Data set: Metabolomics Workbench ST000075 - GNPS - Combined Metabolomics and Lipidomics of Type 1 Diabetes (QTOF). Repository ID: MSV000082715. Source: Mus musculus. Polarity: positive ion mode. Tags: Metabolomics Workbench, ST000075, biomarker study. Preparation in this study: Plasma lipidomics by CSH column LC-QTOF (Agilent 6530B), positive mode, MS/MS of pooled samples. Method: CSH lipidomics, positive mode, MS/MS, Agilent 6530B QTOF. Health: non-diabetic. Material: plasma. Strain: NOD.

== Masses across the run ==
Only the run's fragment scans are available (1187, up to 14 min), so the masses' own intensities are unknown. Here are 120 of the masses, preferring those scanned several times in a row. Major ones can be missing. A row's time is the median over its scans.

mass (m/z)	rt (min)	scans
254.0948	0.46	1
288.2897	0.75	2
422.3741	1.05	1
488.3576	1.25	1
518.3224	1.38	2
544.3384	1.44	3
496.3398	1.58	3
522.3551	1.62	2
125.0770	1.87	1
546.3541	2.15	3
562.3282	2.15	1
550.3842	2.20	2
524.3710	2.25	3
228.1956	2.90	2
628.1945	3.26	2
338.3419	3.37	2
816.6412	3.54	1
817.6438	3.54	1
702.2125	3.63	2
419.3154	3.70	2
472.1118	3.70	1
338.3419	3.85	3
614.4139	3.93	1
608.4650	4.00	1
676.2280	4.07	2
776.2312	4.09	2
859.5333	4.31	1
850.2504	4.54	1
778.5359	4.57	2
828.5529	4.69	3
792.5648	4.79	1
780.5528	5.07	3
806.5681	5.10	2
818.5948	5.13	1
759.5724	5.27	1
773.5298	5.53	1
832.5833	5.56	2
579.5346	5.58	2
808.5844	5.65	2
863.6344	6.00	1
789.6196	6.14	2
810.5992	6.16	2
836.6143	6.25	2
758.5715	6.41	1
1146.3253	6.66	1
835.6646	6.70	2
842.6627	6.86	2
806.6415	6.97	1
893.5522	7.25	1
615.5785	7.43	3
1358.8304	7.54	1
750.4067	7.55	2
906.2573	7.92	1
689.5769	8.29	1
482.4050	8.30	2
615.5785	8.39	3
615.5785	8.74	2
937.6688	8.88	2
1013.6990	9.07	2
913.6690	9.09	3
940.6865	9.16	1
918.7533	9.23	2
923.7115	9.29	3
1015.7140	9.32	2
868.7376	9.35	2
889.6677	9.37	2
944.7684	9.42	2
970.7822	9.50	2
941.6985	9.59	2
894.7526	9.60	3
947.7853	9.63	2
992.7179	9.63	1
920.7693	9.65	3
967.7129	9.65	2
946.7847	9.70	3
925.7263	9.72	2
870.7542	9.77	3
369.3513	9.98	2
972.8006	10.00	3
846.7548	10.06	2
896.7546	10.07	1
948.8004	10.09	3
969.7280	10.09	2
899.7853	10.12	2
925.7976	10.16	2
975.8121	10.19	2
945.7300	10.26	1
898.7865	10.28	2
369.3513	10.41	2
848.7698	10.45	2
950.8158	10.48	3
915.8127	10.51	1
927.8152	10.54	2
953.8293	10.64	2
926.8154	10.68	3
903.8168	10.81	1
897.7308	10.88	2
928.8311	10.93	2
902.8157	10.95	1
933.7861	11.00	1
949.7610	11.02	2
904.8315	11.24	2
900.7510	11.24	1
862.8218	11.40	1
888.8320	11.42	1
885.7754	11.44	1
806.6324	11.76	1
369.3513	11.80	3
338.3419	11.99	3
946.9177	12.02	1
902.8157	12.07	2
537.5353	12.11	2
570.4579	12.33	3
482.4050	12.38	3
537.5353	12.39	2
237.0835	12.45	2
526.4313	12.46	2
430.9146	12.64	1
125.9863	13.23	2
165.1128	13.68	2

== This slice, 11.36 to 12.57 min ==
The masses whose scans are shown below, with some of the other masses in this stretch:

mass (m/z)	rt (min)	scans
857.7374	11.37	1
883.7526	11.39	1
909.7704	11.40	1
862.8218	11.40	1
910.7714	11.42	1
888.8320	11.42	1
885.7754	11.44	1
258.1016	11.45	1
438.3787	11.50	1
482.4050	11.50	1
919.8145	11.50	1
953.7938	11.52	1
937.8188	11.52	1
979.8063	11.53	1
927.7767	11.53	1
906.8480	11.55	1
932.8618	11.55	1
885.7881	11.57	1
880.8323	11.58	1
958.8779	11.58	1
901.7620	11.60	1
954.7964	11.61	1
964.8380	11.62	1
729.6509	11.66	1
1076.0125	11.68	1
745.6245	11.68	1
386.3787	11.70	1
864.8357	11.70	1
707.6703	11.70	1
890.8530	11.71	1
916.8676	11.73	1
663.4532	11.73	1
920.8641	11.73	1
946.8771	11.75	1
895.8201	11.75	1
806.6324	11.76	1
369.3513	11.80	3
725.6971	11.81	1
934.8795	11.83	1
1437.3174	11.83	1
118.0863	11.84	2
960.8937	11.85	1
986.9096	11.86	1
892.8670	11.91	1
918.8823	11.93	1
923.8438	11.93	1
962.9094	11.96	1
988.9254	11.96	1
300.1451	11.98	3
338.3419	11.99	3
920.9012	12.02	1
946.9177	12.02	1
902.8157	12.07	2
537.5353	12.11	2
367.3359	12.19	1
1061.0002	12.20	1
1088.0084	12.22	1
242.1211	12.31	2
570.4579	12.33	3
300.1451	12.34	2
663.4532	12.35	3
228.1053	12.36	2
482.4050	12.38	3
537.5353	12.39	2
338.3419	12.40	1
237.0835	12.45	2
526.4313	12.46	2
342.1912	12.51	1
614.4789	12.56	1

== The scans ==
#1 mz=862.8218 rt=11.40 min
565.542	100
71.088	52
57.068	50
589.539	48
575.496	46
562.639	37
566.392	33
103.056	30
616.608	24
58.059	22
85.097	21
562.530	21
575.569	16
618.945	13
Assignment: Ion formula probably C55H108NO5+.

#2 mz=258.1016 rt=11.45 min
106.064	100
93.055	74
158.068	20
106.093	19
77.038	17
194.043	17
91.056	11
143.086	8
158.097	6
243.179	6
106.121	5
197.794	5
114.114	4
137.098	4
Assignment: Fragments with one fitting formula: 93.055 C3H9O3+, 77.038 C6H5+.

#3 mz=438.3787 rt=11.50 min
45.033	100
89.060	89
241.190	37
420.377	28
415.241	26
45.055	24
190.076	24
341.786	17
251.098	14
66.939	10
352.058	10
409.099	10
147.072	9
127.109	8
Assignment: Fragments with one fitting formula: 89.060 C4H9O2+, 45.033 C2H5O+. Commonly read as 89.060 (polyethylene glycol unit), though other structures fit.

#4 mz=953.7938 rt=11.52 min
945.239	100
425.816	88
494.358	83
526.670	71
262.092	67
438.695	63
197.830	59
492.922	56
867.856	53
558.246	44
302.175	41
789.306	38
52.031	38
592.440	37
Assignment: The ion is C59H110KO6+. Another ion of the same compound would help confirm this.

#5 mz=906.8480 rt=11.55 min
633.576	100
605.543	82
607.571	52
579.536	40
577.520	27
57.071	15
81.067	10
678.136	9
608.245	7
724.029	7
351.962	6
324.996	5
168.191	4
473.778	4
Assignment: The ion is C57H112NO6+. A better scan would help confirm this.

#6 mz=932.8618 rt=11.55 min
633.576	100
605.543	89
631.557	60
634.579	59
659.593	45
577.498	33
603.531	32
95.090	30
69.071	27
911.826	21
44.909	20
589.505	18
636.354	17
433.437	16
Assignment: The ion is C59H114NO6+.

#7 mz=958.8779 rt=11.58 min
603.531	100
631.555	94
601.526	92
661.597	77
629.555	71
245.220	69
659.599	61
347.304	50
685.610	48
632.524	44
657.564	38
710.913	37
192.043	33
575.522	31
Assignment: The ion is C61H116NO6+. Estimated probability 0.98. Likely class: Glycerolipids.
Fragment ions: 575.522 C34H71O6+ | 603.531 C39H71O4+ | 631.555 C40H73NO4+• | 632.524 C39H70NO5+ | 659.599 C43H79O4+ | 661.597 C42H79NO4+• | 685.610 C45H81O4+

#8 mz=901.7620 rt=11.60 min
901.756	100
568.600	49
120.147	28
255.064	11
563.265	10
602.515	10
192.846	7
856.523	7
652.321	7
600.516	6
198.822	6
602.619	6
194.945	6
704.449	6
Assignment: The ion is C55H106KO6+. Another ion of the same compound would help confirm this.

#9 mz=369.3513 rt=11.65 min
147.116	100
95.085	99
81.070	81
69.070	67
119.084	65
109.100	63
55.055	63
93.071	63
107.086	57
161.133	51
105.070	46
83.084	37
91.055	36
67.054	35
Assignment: The ion is C27H45+. Estimated probability 1.00. Likely class: Steroids and steroid derivatives.
Fragment ions: 55.055 C4H7+ | 67.054 C5H7+ | 69.070 C5H9+ | 81.070 C6H9+ | 91.055 C7H7+ | 93.071 C7H9+ | 95.085 C7H11+ | 105.070 C8H9+ | 107.086 C8H11+ | 109.100 C8H13+ | 147.116 C11H15+ | 161.133 C12H17+
Ranked candidates: Cholestan-3-One, CC(C)CCCC(C)C1CCC2C3CCC4CC(=O)CCC4(C)C3CCC12C as [M+H-H2O]+ (0.18) | 5-beta-cholestan-3-beta,6-beta-diol, CC(C)CCCC(C)C1CCC2C3CC(O)C4CC(O)CCC4(C)C3CCC12C as [M+H-2H2O]+ (0.07) | 5beta-cholestane-3alpha,7alpha-diol, CC(C)CCCC(C)C1CCC2C3C(O)CC4CC(O)CCC4(C)C3CCC12C as [M+H-2H2O]+ (0.06) | 5alpha-Hydroxycholesterol, CC(C)CCCC(C)C1CCC2C3CCC4(O)CC(O)CCC4(C)C3CCC12C as [M+H-2H2O]+ (0.06) | CC(C)CCCC(C)C1CCC2C3CCC4CC(O)CC(O)C4(C)C3CCC12C as [M+H-2H2O]+ (0.05) | something else (0.58)

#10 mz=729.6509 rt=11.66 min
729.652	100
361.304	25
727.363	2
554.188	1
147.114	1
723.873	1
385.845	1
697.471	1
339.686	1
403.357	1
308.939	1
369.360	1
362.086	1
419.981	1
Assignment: Ranked ion formulas (unconfirmed): C46H85N2O4+ 0.13.

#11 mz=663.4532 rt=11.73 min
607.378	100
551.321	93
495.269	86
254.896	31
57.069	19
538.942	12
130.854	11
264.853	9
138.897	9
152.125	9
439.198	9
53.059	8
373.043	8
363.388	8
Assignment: The ion is C42H64O4P+. Much of the strong signal is not assigned to this ion.

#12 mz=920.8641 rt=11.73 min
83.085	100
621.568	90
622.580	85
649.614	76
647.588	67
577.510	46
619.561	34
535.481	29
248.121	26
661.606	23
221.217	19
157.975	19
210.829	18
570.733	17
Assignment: The ion is C58H114NO6+.

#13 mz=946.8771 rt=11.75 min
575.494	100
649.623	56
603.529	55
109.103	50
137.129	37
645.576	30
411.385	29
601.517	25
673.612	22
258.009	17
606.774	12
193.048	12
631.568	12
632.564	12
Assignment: Ion formula probably C60H116NO6+.

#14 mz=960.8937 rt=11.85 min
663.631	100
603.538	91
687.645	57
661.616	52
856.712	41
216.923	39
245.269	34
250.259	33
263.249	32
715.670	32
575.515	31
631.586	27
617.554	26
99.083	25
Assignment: The ion is C61H118NO6+.

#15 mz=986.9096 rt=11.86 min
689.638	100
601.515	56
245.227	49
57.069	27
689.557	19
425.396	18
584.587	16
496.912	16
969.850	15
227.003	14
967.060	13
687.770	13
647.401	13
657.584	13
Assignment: The ion is C63H120NO6+.

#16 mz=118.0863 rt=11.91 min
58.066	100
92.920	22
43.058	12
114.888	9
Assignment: The ion is C5H12NO2+.

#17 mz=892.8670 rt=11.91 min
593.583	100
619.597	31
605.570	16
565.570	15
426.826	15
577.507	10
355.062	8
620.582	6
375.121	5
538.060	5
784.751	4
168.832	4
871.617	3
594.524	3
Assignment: Ion formula probably C57H114NO5+.
Fragment ions: 593.583 C39H77O3+

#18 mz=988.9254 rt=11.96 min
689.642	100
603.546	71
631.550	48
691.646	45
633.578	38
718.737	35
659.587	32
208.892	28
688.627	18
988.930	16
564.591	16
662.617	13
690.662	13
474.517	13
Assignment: The ion is C63H122NO6+. Estimated probability 1.00.
Fragment ions: 631.550 C40H73NO4+• | 633.578 C41H77O4+ | 659.587 C42H77NO4+• | 689.642 C45H85O4+ | 988.930 C63H122NO6+ precursor

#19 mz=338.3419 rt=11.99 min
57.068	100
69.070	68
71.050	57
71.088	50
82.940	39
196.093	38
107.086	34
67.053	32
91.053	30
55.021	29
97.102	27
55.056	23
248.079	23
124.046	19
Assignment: Ion formula probably C22H44NO+.

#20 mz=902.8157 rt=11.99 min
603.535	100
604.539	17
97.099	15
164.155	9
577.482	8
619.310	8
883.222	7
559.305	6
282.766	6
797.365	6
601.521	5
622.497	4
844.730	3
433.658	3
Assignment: triacylglycerol; TG 54:3; C57H104O6; [M+NH4]+.
Fragment ions: 577.482 C36H65O5+ | 601.521 C39H69O4+ | 603.535 C39H71O4+

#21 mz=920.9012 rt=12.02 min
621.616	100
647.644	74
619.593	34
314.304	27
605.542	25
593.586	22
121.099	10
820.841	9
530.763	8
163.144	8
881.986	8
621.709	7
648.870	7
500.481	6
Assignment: The ion is C59H118NO5+. Estimated probability 0.98. Likely class: Glycerolipids.
Fragment ions: 314.304 C19H40NO2+ | 500.481 C34H62NO+ | 593.586 C39H77O3+ | 621.616 C41H81O3+

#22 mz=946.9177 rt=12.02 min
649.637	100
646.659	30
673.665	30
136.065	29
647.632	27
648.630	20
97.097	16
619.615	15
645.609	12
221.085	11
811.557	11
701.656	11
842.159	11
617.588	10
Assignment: Ion formula probably C61H120NO5+. Estimated probability 0.82.
Fragment ions: 617.588 C41H77O3+ | 647.632 C43H83O3+ | 648.630 C42H82NO3+

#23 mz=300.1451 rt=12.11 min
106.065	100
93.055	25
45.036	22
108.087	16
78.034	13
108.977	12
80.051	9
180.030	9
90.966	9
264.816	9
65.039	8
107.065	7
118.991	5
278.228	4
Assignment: Fragments with one fitting formula: 106.065 C7H8N+, 93.055 C3H9O3+, 78.034 C5H4N+, 65.039 C5H5+. Ranked ion formulas (unconfirmed): C14H22NO6+ 0.31.

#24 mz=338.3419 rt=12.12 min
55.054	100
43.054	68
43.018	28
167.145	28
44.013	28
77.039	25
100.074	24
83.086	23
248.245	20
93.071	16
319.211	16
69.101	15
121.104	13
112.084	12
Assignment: The ion is C22H44NO+. Estimated probability 0.94.
Fragment ions: 43.018 C2H3O+ | 43.054 C3H7+ | 44.013 CH2NO+ | 55.054 C4H7+ | 77.039 C6H5+ | 83.086 C6H11+

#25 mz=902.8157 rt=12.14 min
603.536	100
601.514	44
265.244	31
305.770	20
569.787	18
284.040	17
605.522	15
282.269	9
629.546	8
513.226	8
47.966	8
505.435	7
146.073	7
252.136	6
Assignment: [M+NH4]+ of TG 54:3, C57H104O6 (rule-based lipid annotation). Sum composition; the individual chains are not resolved.
Fragment ions: 603.536 C39H71O4+

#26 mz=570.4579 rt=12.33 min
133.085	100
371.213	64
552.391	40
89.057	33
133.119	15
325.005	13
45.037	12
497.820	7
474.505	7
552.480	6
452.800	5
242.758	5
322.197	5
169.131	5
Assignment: Ion formula probably C29H64NO9+.

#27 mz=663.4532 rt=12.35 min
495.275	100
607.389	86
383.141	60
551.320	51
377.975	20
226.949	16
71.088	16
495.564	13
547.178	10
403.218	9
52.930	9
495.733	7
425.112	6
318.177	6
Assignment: Ion formula probably C42H64O4P+. Much of the strong signal is not assigned to this ion.

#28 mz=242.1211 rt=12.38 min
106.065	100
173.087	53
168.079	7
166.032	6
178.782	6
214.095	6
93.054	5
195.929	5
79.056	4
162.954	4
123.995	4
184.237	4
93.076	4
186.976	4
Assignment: Likely formula C12H19NO2S ([M+H]+, ion C12H20NO2S+). Estimated probability 0.70. Likely class: Benzene and substituted derivatives.
Fragment ions: 106.065 C7H8N+

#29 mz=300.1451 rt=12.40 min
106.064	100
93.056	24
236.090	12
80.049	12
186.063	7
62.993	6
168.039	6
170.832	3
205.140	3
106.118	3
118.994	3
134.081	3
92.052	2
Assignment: Fragments with one fitting formula: 106.064 C7H8N+, 80.049 C5H6N+. Ranked ion formulas (unconfirmed): C14H22NO6+ 0.15.

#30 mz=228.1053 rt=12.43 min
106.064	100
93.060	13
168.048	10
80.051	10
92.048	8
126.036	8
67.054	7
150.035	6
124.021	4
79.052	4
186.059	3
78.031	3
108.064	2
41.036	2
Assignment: Likely formula C11H17NO2S ([M+H]+, ion C11H18NO2S+). A better scan would help confirm this. Estimated probability 0.70.
Fragment ions: 67.054 C5H7+ | 106.064 C7H8N+ | 126.036 C6H8NS+ | 168.048 C8H10NOS+
Ranked candidates for C11H17NO2S [M+H]+: N-(2-propan-2-ylsulfonylethyl)aniline, CC(C)S(=O)(=O)CCNc1ccccc1 (0.11) | something else (0.89)

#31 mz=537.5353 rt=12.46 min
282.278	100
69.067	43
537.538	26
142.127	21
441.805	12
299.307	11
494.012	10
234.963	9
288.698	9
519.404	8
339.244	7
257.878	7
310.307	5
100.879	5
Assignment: Ion formula probably C34H69N2O2+. Estimated probability 0.87.
Fragment ions: 282.278 C18H36NO+ | 299.307 C18H39N2O+ | 537.538 C34H69N2O2+ precursor
Ranked candidates for C34H68N2O2 [M+H]+: N-[2-(hexadecanoylamino)ethyl]hexadecanamide, CCCCCCCCCCCCCCCC(=O)NCCNC(=O)CCCCCCCCCCCCCCC (0.38) | 2-hexyl-N-[2-(2-hexyldecanoylamino)ethyl]decanamide, CCCCCCCCC(CCCCCC)C(=O)NCCNC(=O)C(CCCCCC)CCCCCCCC (0.09) | 2-[2-(hexadecanoylamino)ethyl]hexadecanamide, CCCCCCCCCCCCCCCC(=O)NCCC(CCCCCCCCCCCCCC)C(N)=O (0.04) | something else (0.49)

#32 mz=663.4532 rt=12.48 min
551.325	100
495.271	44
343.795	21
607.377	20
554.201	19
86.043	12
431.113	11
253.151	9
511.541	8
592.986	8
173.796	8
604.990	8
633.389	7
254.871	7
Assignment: [M+H]+ of C42H63O4P; probably Tris(2,4-di-tert-butylphenyl)phosphate, CC(C)(C)c1ccc(OP(=O)(Oc2ccc(C(C)(C)C)cc2C(C)(C)C)Oc2ccc(C(C)(C)C)cc2C(C)(C)C)c(C(C)(C)C)c1 or a near isomer.

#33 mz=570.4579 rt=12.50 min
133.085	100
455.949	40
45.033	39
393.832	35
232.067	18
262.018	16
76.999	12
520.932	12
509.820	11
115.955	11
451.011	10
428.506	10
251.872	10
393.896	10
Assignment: Fragments with one fitting formula: 45.033 C2H5O+.

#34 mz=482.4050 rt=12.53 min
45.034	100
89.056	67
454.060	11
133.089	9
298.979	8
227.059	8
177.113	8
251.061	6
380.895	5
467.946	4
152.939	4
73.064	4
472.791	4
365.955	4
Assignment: Ion formula probably C25H56NO7+. The call may need more than this one scan. Estimated probability 0.72.
Fragment ions: 45.034 C2H5O+
Ranked candidates for C25H52O7 [M+NH4]+: CCCCCCCCCCCCCOCCOCCOCCOCCOCCOCCO (0.16) | CCCCCCCCCCCC(C)OCCOCCOCCOCCOCCOCCO (in silico) (0.03) | something else (0.81)

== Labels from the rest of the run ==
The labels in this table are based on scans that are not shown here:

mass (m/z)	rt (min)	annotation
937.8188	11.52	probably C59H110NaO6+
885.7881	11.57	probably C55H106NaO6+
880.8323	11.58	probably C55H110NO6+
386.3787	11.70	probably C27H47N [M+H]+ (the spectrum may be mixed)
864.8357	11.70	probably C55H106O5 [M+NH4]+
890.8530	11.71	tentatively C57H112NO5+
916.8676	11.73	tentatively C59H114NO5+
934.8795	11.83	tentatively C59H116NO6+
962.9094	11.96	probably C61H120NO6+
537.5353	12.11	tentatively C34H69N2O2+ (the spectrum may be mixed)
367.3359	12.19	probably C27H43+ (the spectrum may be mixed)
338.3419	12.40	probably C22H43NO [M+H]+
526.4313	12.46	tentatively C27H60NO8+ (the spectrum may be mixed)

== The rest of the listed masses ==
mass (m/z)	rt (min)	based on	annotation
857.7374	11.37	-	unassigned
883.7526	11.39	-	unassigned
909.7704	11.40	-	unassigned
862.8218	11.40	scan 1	tentatively C55H108NO5+
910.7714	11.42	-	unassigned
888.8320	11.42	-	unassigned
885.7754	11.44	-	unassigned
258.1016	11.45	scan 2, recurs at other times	unassigned (perhaps background, or a peak's tail)
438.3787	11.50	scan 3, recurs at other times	unassigned (perhaps background, or a peak's tail)
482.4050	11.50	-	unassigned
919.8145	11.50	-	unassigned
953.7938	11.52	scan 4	probably C59H110KO6+
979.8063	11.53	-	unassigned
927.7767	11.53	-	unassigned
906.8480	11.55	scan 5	probably C57H112NO6+
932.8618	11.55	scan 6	probably C59H114NO6+
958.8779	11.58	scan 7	C61H116NO6+
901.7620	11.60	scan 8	probably C55H106KO6+
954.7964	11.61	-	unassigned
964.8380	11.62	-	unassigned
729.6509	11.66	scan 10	unassigned
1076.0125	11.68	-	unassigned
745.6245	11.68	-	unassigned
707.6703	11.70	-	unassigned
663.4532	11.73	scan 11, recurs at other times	probably C42H64O4P+ (the spectrum may be mixed) (perhaps background, or a peak's tail)
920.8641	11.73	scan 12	probably C58H114NO6+
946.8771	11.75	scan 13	tentatively C60H116NO6+
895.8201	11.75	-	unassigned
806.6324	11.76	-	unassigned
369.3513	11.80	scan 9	C27H45+
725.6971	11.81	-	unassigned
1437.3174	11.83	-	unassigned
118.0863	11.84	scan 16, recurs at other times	probably C5H12NO2+ (perhaps background, or a peak's tail)
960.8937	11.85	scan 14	probably C61H118NO6+
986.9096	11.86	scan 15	probably C63H120NO6+
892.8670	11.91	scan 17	tentatively C57H114NO5+
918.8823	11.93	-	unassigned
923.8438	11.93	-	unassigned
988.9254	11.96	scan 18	C63H122NO6+
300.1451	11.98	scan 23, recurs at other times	unassigned (perhaps background, or a peak's tail)
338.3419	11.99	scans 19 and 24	tentatively C22H44NO+
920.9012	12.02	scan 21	C59H118NO5+
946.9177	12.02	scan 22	tentatively C61H120NO5+
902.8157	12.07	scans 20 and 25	TG 54:3, C57H104O6 [M+NH4]+
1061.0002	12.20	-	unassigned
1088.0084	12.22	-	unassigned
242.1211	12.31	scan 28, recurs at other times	probably C12H19NO2S [M+H]+ (perhaps background, or a peak's tail)
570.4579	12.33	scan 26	tentatively C29H64NO9+
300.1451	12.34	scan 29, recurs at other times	unassigned (perhaps background, or a peak's tail)
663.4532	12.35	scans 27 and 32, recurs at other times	likely Tris(2,4-di-tert-butylphenyl)phosphate or an isomer, C42H63O4P [M+H]+, usually a lab contaminant (perhaps background, or a peak's tail)
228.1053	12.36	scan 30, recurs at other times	probably C11H17NO2S [M+H]+ (perhaps background, or a peak's tail)
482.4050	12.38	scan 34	tentatively C25H56NO7+
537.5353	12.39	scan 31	tentatively C34H69N2O2+
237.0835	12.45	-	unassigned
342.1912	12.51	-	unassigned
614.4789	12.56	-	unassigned